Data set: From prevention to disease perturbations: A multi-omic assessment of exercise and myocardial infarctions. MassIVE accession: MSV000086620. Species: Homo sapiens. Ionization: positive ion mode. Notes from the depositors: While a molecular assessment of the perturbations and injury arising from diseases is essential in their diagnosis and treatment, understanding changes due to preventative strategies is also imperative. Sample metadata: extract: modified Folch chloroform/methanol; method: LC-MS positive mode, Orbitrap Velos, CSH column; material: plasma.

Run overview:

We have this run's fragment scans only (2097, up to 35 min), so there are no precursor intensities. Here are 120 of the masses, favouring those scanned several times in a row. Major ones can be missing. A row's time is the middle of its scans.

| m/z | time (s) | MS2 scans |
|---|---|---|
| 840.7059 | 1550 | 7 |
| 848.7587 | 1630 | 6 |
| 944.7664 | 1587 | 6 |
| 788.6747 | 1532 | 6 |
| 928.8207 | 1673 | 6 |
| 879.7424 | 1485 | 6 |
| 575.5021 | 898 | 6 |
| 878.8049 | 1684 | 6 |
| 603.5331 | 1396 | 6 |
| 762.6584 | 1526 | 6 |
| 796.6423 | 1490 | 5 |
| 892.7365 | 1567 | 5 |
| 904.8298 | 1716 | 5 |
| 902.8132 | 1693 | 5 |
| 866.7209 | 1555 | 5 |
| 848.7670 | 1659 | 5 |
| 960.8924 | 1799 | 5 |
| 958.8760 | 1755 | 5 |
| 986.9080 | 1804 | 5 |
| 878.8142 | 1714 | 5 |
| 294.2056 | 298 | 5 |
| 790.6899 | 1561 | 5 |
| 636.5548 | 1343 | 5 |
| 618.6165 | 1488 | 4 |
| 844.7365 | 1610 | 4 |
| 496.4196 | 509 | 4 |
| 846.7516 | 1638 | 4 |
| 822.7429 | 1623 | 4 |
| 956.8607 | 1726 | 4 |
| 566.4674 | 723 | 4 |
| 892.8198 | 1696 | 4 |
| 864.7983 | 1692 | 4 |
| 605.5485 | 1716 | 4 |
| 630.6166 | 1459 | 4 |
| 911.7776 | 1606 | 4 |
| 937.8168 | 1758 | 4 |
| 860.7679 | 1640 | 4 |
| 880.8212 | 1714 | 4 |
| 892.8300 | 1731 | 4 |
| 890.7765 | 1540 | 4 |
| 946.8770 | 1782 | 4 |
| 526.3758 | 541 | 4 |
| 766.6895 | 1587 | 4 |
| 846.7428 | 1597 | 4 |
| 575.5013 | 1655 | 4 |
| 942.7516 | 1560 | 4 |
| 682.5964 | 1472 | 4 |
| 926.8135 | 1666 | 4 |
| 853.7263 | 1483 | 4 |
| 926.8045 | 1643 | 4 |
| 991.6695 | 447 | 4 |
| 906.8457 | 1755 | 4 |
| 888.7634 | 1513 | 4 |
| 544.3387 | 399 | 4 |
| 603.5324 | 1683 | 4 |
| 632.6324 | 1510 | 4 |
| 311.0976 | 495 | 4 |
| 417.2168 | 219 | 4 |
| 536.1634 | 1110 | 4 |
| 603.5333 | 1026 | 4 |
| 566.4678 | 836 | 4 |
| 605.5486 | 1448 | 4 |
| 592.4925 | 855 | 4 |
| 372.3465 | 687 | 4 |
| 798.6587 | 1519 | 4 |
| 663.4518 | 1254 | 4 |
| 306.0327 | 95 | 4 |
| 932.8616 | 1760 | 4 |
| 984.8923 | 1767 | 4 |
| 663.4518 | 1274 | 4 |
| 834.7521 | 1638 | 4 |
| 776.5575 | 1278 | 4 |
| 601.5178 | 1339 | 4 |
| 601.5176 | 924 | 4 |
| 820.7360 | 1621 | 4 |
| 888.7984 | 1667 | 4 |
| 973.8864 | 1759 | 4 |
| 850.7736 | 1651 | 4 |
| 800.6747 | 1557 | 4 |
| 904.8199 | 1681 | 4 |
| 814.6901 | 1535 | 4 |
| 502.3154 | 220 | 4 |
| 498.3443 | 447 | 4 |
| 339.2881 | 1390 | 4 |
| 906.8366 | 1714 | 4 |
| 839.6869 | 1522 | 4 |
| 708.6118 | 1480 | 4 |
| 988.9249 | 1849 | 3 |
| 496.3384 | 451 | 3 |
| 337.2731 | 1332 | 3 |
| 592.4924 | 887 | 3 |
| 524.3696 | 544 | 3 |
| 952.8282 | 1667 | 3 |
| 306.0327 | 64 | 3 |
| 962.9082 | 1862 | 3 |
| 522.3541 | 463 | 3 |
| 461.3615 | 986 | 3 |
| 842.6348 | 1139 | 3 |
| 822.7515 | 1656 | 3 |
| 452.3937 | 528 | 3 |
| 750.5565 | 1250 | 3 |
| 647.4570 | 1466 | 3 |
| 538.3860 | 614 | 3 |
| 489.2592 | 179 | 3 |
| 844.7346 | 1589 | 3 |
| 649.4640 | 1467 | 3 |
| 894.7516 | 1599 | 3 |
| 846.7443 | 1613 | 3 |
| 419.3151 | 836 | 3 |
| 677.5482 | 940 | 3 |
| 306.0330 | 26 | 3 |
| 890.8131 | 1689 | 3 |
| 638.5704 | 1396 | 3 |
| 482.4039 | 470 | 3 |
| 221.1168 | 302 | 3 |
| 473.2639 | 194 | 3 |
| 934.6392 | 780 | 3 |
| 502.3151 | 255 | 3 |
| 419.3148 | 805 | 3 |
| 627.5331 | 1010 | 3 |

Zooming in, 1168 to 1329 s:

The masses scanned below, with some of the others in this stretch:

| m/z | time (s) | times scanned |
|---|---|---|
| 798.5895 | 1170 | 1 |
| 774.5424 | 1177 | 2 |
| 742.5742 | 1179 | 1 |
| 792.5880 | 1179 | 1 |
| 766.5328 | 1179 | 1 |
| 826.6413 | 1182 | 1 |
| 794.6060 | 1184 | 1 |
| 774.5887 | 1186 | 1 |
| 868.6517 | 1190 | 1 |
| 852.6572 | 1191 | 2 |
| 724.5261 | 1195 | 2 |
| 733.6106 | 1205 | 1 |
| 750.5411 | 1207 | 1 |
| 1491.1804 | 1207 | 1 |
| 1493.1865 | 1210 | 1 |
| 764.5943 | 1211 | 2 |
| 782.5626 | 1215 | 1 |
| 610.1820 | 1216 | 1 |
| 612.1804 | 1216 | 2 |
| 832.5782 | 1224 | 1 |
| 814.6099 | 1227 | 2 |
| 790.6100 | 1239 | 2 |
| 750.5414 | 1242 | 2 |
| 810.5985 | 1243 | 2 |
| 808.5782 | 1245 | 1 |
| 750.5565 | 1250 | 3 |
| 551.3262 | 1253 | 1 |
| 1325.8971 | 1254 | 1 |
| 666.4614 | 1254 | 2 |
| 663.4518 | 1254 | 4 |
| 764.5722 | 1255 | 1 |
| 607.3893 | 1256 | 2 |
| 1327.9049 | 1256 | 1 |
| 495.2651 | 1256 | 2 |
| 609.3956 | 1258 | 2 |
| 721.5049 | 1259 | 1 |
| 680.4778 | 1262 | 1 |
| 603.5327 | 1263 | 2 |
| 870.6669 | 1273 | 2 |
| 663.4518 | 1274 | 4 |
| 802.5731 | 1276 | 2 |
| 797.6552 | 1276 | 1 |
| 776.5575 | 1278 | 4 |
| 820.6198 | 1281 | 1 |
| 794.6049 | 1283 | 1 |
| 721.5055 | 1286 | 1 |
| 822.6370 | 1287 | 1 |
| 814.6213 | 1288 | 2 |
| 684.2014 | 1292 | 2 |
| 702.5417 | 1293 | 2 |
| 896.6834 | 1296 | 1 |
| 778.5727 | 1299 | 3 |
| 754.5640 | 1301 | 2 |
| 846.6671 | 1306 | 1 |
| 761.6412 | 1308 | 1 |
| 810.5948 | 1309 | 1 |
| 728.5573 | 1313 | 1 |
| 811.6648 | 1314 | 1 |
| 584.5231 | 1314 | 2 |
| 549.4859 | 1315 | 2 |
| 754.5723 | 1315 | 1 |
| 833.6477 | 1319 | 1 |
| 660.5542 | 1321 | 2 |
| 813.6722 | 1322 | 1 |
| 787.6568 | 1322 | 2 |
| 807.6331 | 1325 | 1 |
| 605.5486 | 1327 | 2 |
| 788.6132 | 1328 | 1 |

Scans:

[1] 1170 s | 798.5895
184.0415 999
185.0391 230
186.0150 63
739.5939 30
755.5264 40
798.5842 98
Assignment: Ion formula probably C45H83NO8P+. What was isolated is the M+2 isotope of that ion.

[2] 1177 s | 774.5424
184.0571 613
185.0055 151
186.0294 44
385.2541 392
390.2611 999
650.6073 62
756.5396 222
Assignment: Ion formula probably C45H77NO7P+. This scan alone may not settle the call.

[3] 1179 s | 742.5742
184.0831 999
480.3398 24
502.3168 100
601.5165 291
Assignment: Ion formula probably C42H81NO7P+. This scan alone may not settle the call.

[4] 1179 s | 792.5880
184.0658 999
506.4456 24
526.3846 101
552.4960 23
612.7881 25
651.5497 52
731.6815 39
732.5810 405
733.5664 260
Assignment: Ion formula probably C46H83NO7P+.

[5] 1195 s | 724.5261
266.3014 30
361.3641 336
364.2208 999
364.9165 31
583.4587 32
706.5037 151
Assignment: Ion formula probably C41H75NO7P+. This scan alone may not settle the call.

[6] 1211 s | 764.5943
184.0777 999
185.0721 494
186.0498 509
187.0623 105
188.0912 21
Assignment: Ion formula probably C45H83NO6P+. Much of the strong signal is not assigned to this ion.

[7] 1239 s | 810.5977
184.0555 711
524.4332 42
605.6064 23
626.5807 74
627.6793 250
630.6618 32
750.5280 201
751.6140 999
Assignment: Composition C46H85NO8P+; not identified further. This scan alone may not settle the call. Much of the strong signal is not assigned to this ion.

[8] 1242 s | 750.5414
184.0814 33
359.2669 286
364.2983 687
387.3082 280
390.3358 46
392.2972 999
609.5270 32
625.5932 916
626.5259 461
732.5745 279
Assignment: Ion formula probably C43H77NO7P+.

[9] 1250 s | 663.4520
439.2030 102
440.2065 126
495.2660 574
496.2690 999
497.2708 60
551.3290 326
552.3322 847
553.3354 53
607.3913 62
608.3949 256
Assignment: [M+H]+ of C42H63O4P, probably Tris(2,4-di-tert-butylphenyl)phosphate, CC(C)(C)c1ccc(OP(=O)(Oc2ccc(C(C)(C)C)cc2C(C)(C)C)Oc2ccc(C(C)(C)C)cc2C(C)(C)C)c(C(C)(C)C)c1.

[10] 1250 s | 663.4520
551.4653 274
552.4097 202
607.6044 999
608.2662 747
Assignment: Composition C42H64O4P+; not identified further. This scan alone may not settle the call. Much of the strong signal is not assigned to this ion.

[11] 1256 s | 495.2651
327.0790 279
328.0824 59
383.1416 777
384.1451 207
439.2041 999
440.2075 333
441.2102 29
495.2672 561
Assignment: Composition C30H40O4P+; not identified further. Class: Organic phosphoric acids and derivatives.
Assigned peaks: 495.2672: C30H40O4P+ (precursor) | 439.2041: C26H32O4P+ (C4H8 lost) | 383.1416: C22H24O4P+ (C8H16 lost) | 327.0790: C18H16O4P+ (C12H24 lost)

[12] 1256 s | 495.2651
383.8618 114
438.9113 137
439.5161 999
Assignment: Composition C30H40O4P+; not identified further. This scan alone may not settle the call. Much of the strong signal is not assigned to this ion.

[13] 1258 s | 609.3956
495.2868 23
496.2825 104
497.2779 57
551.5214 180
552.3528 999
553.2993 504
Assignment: C38H56O4P+; most likely C38H55O4P as [M+H]+. No structure assigned. What was isolated is the M+2 isotope of that ion.

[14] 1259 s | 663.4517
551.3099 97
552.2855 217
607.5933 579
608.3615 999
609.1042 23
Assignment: Composition C42H64O4P+; not identified further. This scan alone may not settle the call. Much of the strong signal is not assigned to this ion.

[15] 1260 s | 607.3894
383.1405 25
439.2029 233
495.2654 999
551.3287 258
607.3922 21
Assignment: C38H56O4P+; most likely C38H55O4P as [M+H]+. No structure assigned. Class: Organic phosphoric acids and derivatives.
Assigned peaks: 607.3922: C38H56O4P+ (precursor) | 551.3287: C34H48O4P+ (C4H8 lost) | 495.2654: C30H40O4P+ (C8H16 lost) | 439.2029: C26H32O4P+ (C12H24 lost)
Structure candidates for C38H55O4P [M+H]+, most likely first: CC(C)(C)c1ccc(OP(=O)(Oc2ccc(C(C)(C)C)cc2C(C)(C)C)Oc2ccc(C(C)(C)C)cc2C(C)(C)C)cc1 (in silico), p=16% | (2-tert-butylphenyl) bis(2,4-ditert-butylphenyl) phosphate, CC(C)(C)c1ccc(OP(=O)(Oc2ccccc2C(C)(C)C)Oc2ccc(C(C)(C)C)cc2C(C)(C)C)c(C(C)(C)C)c1, p=4% | other, p=80%

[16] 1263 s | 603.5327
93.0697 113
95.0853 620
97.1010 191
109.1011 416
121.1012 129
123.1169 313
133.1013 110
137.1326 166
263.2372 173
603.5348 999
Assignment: C39H71O4+; most likely C39H72O5 as [M+H-H2O]+. No structure assigned. Class: Glycerolipids.
Assigned peaks: 603.5348: C39H71O4+ (precursor) | 263.2372: C18H31O+ | 137.1326: C10H17+ | 133.1013: C10H13+ | 123.1169: C9H15+ | 121.1012: C9H13+ | 109.1011: C8H13+ | 97.1010: C7H13+ | 95.0853: C7H11+ | 93.0697: C7H9+

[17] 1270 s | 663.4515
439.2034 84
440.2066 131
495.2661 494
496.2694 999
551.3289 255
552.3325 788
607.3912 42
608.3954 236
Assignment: [M+H]+ of C42H63O4P, probably Tris(2,4-di-tert-butylphenyl)phosphate, CC(C)(C)c1ccc(OP(=O)(Oc2ccc(C(C)(C)C)cc2C(C)(C)C)Oc2ccc(C(C)(C)C)cc2C(C)(C)C)c(C(C)(C)C)c1.

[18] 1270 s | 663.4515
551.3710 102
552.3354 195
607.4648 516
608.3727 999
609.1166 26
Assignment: Composition C42H64O4P+; not identified further. This scan alone may not settle the call. Much of the strong signal is not assigned to this ion.

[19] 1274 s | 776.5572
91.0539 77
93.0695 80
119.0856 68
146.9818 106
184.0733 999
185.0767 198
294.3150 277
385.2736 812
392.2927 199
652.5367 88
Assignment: Composition C45H79NO7P+; not identified further. Class: Glycerophospholipids.
Assigned peaks: 385.2736: C25H37O3+ | 294.3150: C20H40N+ | 184.0733: C5H15NO4P+ | 119.0856: C9H11+ | 93.0695: C7H9+ | 91.0539: C7H7+

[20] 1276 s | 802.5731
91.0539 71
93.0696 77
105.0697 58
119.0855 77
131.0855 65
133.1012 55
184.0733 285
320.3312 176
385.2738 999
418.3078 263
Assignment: Composition C47H81NO7P+; not identified further. Class: Glycerophospholipids.
Assigned peaks: 418.3078: C22H45NO4P+ | 385.2738: C25H37O3+ | 320.3312: C22H42N+ | 184.0733: C5H15NO4P+ | 133.1012: C10H13+ | 131.0855: C10H11+ | 119.0855: C9H11+ | 105.0697: C8H9+ | 93.0696: C7H9+ | 91.0539: C7H7+

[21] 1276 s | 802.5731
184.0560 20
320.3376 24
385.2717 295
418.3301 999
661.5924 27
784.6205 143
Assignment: Ion formula probably C47H81NO7P+. Class: Glycerophospholipids.
Assigned peaks: 418.3301: C26H44NO3+

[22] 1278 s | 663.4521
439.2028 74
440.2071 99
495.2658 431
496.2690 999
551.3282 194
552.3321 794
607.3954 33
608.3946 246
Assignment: [M+H]+ of C42H63O4P, probably Tris(2,4-di-tert-butylphenyl)phosphate, CC(C)(C)c1ccc(OP(=O)(Oc2ccc(C(C)(C)C)cc2C(C)(C)C)Oc2ccc(C(C)(C)C)cc2C(C)(C)C)c(C(C)(C)C)c1.

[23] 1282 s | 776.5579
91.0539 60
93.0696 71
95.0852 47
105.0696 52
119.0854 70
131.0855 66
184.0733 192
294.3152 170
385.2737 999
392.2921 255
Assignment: Composition C45H79NO7P+; not identified further. Class: Glycerophospholipids.
Assigned peaks: 392.2921: C20H43NO4P+ | 385.2737: C25H37O3+ | 294.3152: C20H40N+ | 184.0733: C5H15NO4P+ | 131.0855: C10H11+ | 119.0854: C9H11+ | 105.0696: C8H9+ | 95.0852: C7H11+ | 93.0696: C7H9+ | 91.0539: C7H7+

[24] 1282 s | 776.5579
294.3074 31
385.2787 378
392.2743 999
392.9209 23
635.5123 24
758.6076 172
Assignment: Ion formula probably C45H79NO7P+. This scan alone may not settle the call.

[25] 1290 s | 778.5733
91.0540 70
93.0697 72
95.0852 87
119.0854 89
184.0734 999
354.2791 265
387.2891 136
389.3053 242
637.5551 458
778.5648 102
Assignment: Composition C45H81NO7P+; not identified further. Class: Glycerophospholipids.
Assigned peaks: 778.5648: C45H81NO7P+ (precursor) | 637.5551: C43H73O3+ (C2H8NO4P lost) | 389.3053: C25H41O3+ | 387.2891: C25H39O3+ | 354.2791: C24H36NO+ | 184.0734: C5H15NO4P+ | 119.0854: C9H11+ | 95.0852: C7H11+ | 93.0697: C7H9+ | 91.0540: C7H7+

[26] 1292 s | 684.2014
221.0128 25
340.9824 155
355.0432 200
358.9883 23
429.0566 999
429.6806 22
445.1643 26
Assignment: Reads as siloxane background ion. This scan alone may not settle the call.

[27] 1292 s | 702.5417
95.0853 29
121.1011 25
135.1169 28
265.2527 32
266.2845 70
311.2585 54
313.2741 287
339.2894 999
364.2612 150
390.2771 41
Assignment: C39H77NO7P+; most likely C39H76NO7P as [M+H]+. No structure assigned. Class: Glycerophospholipids.
Assigned peaks: 390.2771: C20H41NO4P+ | 364.2612: C18H39NO4P+ | 339.2894: C21H39O3+ | 313.2741: C19H37O3+ | 311.2585: C19H35O3+ | 266.2845: C18H36N+

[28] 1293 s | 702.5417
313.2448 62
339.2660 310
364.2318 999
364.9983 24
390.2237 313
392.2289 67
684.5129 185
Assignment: Ion formula probably C39H77NO7P+. This scan alone may not settle the call.

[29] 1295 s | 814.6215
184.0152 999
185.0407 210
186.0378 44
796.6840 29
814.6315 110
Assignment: Tentatively the lipid PC 38:3 (C46H86NO8P, [M+H]+). What was isolated is the M+2 isotope of that ion.

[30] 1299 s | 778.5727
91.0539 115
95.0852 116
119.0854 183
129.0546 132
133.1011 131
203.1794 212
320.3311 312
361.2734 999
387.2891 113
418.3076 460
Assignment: Composition C45H81NO7P+; not identified further. Class: Glycerophospholipids.
Assigned peaks: 418.3076: C22H45NO4P+ | 387.2891: C25H39O3+ | 361.2734: C23H37O3+ | 320.3311: C22H42N+ | 203.1794: C15H23+ | 133.1011: C10H13+ | 129.0546: C6H9O3+ | 119.0854: C9H11+ | 95.0852: C7H11+ | 91.0539: C7H7+

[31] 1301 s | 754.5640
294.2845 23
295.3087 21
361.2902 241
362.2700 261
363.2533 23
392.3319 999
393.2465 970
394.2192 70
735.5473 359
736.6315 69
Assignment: Tentative formulas, best first: C39H80NO12+, score 0.34.

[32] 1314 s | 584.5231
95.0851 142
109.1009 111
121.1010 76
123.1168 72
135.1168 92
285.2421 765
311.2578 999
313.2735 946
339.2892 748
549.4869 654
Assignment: [M+NH4]+ of DG 32:1, C35H66O5 (rule-based lipid annotation). Only the total of carbons and double bonds is known.
Assigned peaks: 549.4869: C35H65O4+ (H2O + NH3 lost) | 339.2892: C21H39O3+ | 313.2735: C19H37O3+ | 311.2578: C19H35O3+ | 285.2421: C17H33O3+ | 135.1168: C10H15+ | 123.1168: C9H15+ | 121.1010: C9H13+ | 109.1009: C8H13+ | 95.0851: C7H11+

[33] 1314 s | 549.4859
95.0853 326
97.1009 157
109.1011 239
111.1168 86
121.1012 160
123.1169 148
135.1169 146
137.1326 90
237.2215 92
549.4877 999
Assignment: Comes out with scan 32, and the two masses fit one molecule, C35H66O5, as [M+NH4]+ there and [M+H-H2O]+ here. So this ion is probably C35H65O4+.
Assigned peaks: 549.4877: C35H65O4+ (precursor) | 237.2215: C16H29O+ | 137.1326: C10H17+ | 135.1169: C10H15+ | 123.1169: C9H15+ | 121.1012: C9H13+ | 111.1168: C8H15+ | 109.1011: C8H13+ | 97.1009: C7H13+ | 95.0853: C7H11+

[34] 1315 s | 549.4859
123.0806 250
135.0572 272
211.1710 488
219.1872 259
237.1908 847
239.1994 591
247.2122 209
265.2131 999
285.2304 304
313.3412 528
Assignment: Comes out with scan 32, and the two masses fit one molecule, C35H66O5, as [M+NH4]+ there and [M+H-H2O]+ here. So this ion is probably C35H65O4+.

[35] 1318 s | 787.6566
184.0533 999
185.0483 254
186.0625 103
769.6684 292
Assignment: Ion formula probably C45H90N2O6P+. What was isolated is the M+2 isotope of that ion.

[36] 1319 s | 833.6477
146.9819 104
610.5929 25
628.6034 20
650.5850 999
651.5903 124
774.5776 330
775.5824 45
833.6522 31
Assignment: C47H91N2NaO6P+; most likely C47H91N2O6P as [M+Na]+. No structure assigned. Class: Sphingolipids.
Assigned peaks: 833.6522: C47H91N2NaO6P+ (precursor) | 774.5776: C44H82NNaO6P+ (C3H9N lost) | 146.9819: C2H5NaO4P+

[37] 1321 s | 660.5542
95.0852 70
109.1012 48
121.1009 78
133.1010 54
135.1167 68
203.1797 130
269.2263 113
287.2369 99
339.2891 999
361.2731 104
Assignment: Level 3: DG 18:1_20:4 | C41H70O5 | [M+NH4]+. Double-bond positions are not determined.
Assigned peaks: 361.2731: C23H37O3+ | 339.2891: C21H39O3+ | 287.2369: C20H31O+ | 269.2263: C20H29+ | 203.1797: C15H23+ | 135.1167: C10H15+ | 133.1010: C10H13+ | 121.1009: C9H13+ | 109.1012: C8H13+ | 95.0852: C7H11+

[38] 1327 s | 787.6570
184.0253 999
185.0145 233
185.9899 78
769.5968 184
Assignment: Ion formula probably C45H90N2O6P+. What was isolated is the M+2 isotope of that ion.

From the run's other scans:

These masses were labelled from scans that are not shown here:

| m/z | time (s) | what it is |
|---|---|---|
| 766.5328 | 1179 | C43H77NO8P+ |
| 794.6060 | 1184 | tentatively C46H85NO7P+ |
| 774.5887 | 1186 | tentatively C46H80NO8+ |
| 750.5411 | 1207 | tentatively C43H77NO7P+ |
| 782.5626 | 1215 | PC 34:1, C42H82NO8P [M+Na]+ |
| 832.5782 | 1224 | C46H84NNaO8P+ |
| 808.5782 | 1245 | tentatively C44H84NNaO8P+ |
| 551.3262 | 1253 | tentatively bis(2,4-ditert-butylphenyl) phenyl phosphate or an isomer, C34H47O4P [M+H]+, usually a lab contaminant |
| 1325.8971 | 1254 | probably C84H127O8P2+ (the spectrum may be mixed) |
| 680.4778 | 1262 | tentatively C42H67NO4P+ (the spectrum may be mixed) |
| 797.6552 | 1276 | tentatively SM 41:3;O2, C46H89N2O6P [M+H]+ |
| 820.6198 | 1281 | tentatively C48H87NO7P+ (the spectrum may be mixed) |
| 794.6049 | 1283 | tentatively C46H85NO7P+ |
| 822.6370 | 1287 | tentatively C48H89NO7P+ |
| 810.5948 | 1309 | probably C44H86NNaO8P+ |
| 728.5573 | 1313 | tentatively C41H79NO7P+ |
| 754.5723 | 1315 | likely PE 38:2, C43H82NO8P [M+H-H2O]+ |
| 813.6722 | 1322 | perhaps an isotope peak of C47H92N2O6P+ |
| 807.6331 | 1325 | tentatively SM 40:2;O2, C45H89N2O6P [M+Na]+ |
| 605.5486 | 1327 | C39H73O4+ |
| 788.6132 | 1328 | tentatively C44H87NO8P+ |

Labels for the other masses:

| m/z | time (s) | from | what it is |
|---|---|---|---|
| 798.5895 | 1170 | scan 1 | perhaps an isotope peak of C45H83NO8P+ |
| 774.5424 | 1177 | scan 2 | tentatively C45H77NO7P+ |
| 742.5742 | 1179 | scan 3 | tentatively C42H81NO7P+ |
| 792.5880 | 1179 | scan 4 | tentatively C46H83NO7P+ |
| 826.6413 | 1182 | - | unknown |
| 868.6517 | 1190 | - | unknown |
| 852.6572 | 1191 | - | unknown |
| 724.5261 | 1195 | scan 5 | tentatively C41H75NO7P+ |
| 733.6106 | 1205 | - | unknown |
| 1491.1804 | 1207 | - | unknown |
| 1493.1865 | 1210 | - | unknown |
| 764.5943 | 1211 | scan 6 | tentatively C45H83NO6P+ (the spectrum may be mixed) |
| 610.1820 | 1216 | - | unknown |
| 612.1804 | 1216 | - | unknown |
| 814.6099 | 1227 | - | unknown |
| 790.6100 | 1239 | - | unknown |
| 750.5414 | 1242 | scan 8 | tentatively C43H77NO7P+ |
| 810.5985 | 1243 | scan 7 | probably C46H85NO8P+ (the spectrum may be mixed) |
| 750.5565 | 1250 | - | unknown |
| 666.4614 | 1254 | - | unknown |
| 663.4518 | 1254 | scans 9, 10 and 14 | likely Tris(2,4-di-tert-butylphenyl)phosphate, C42H63O4P [M+H]+, usually a lab contaminant |
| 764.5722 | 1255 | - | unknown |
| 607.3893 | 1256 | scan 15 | probably C38H55O4P [M+H]+ |
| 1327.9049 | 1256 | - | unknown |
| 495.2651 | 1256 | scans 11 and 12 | C30H40O4P+ |
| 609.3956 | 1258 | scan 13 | perhaps an isotope peak of C38H56O4P+ |
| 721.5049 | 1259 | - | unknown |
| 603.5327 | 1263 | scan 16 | probably C39H72O5 [M+H-H2O]+ |
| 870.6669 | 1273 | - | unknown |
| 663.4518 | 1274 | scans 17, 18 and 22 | likely Tris(2,4-di-tert-butylphenyl)phosphate, C42H63O4P [M+H]+, usually a lab contaminant |
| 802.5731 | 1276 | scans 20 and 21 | C47H81NO7P+ |
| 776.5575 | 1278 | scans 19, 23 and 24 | C45H79NO7P+ |
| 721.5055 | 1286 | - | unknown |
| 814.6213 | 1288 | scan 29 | perhaps an isotope peak of C46H87NO8P+ |
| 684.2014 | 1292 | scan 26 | probably a siloxane background ion |
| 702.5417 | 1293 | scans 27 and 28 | probably C39H76NO7P [M+H]+ |
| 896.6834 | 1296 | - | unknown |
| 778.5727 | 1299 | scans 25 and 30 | C45H81NO7P+ |
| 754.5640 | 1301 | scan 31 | unknown |
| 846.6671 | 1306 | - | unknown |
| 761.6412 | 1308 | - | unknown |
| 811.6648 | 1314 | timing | probably [M+H]+ of the molecule that gives 833.6477 (C47H91N2O6P) |
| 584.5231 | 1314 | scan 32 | DG 32:1, C35H66O5 [M+NH4]+ |
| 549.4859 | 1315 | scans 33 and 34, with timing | probably [M+H-H2O]+ of the molecule that gives 584.5231 (DG 32:1) |
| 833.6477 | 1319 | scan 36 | probably C47H91N2O6P [M+Na]+ |
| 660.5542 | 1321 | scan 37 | DG 18:1_20:4, C41H70O5 [M+NH4]+ |
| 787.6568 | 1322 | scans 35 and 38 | perhaps an isotope peak of C45H90N2O6P+ |

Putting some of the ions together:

- At 1314 s, 2 masses probably come from one molecule, DG 32:1 (C35H66O5): 584.5231 [M+NH4]+ and 549.4859 [M+H-H2O]+.
- At 1319 s, 2 masses probably come from one molecule, C47H91N2O6P: 833.6477 [M+Na]+ and 811.6648 [M+H]+.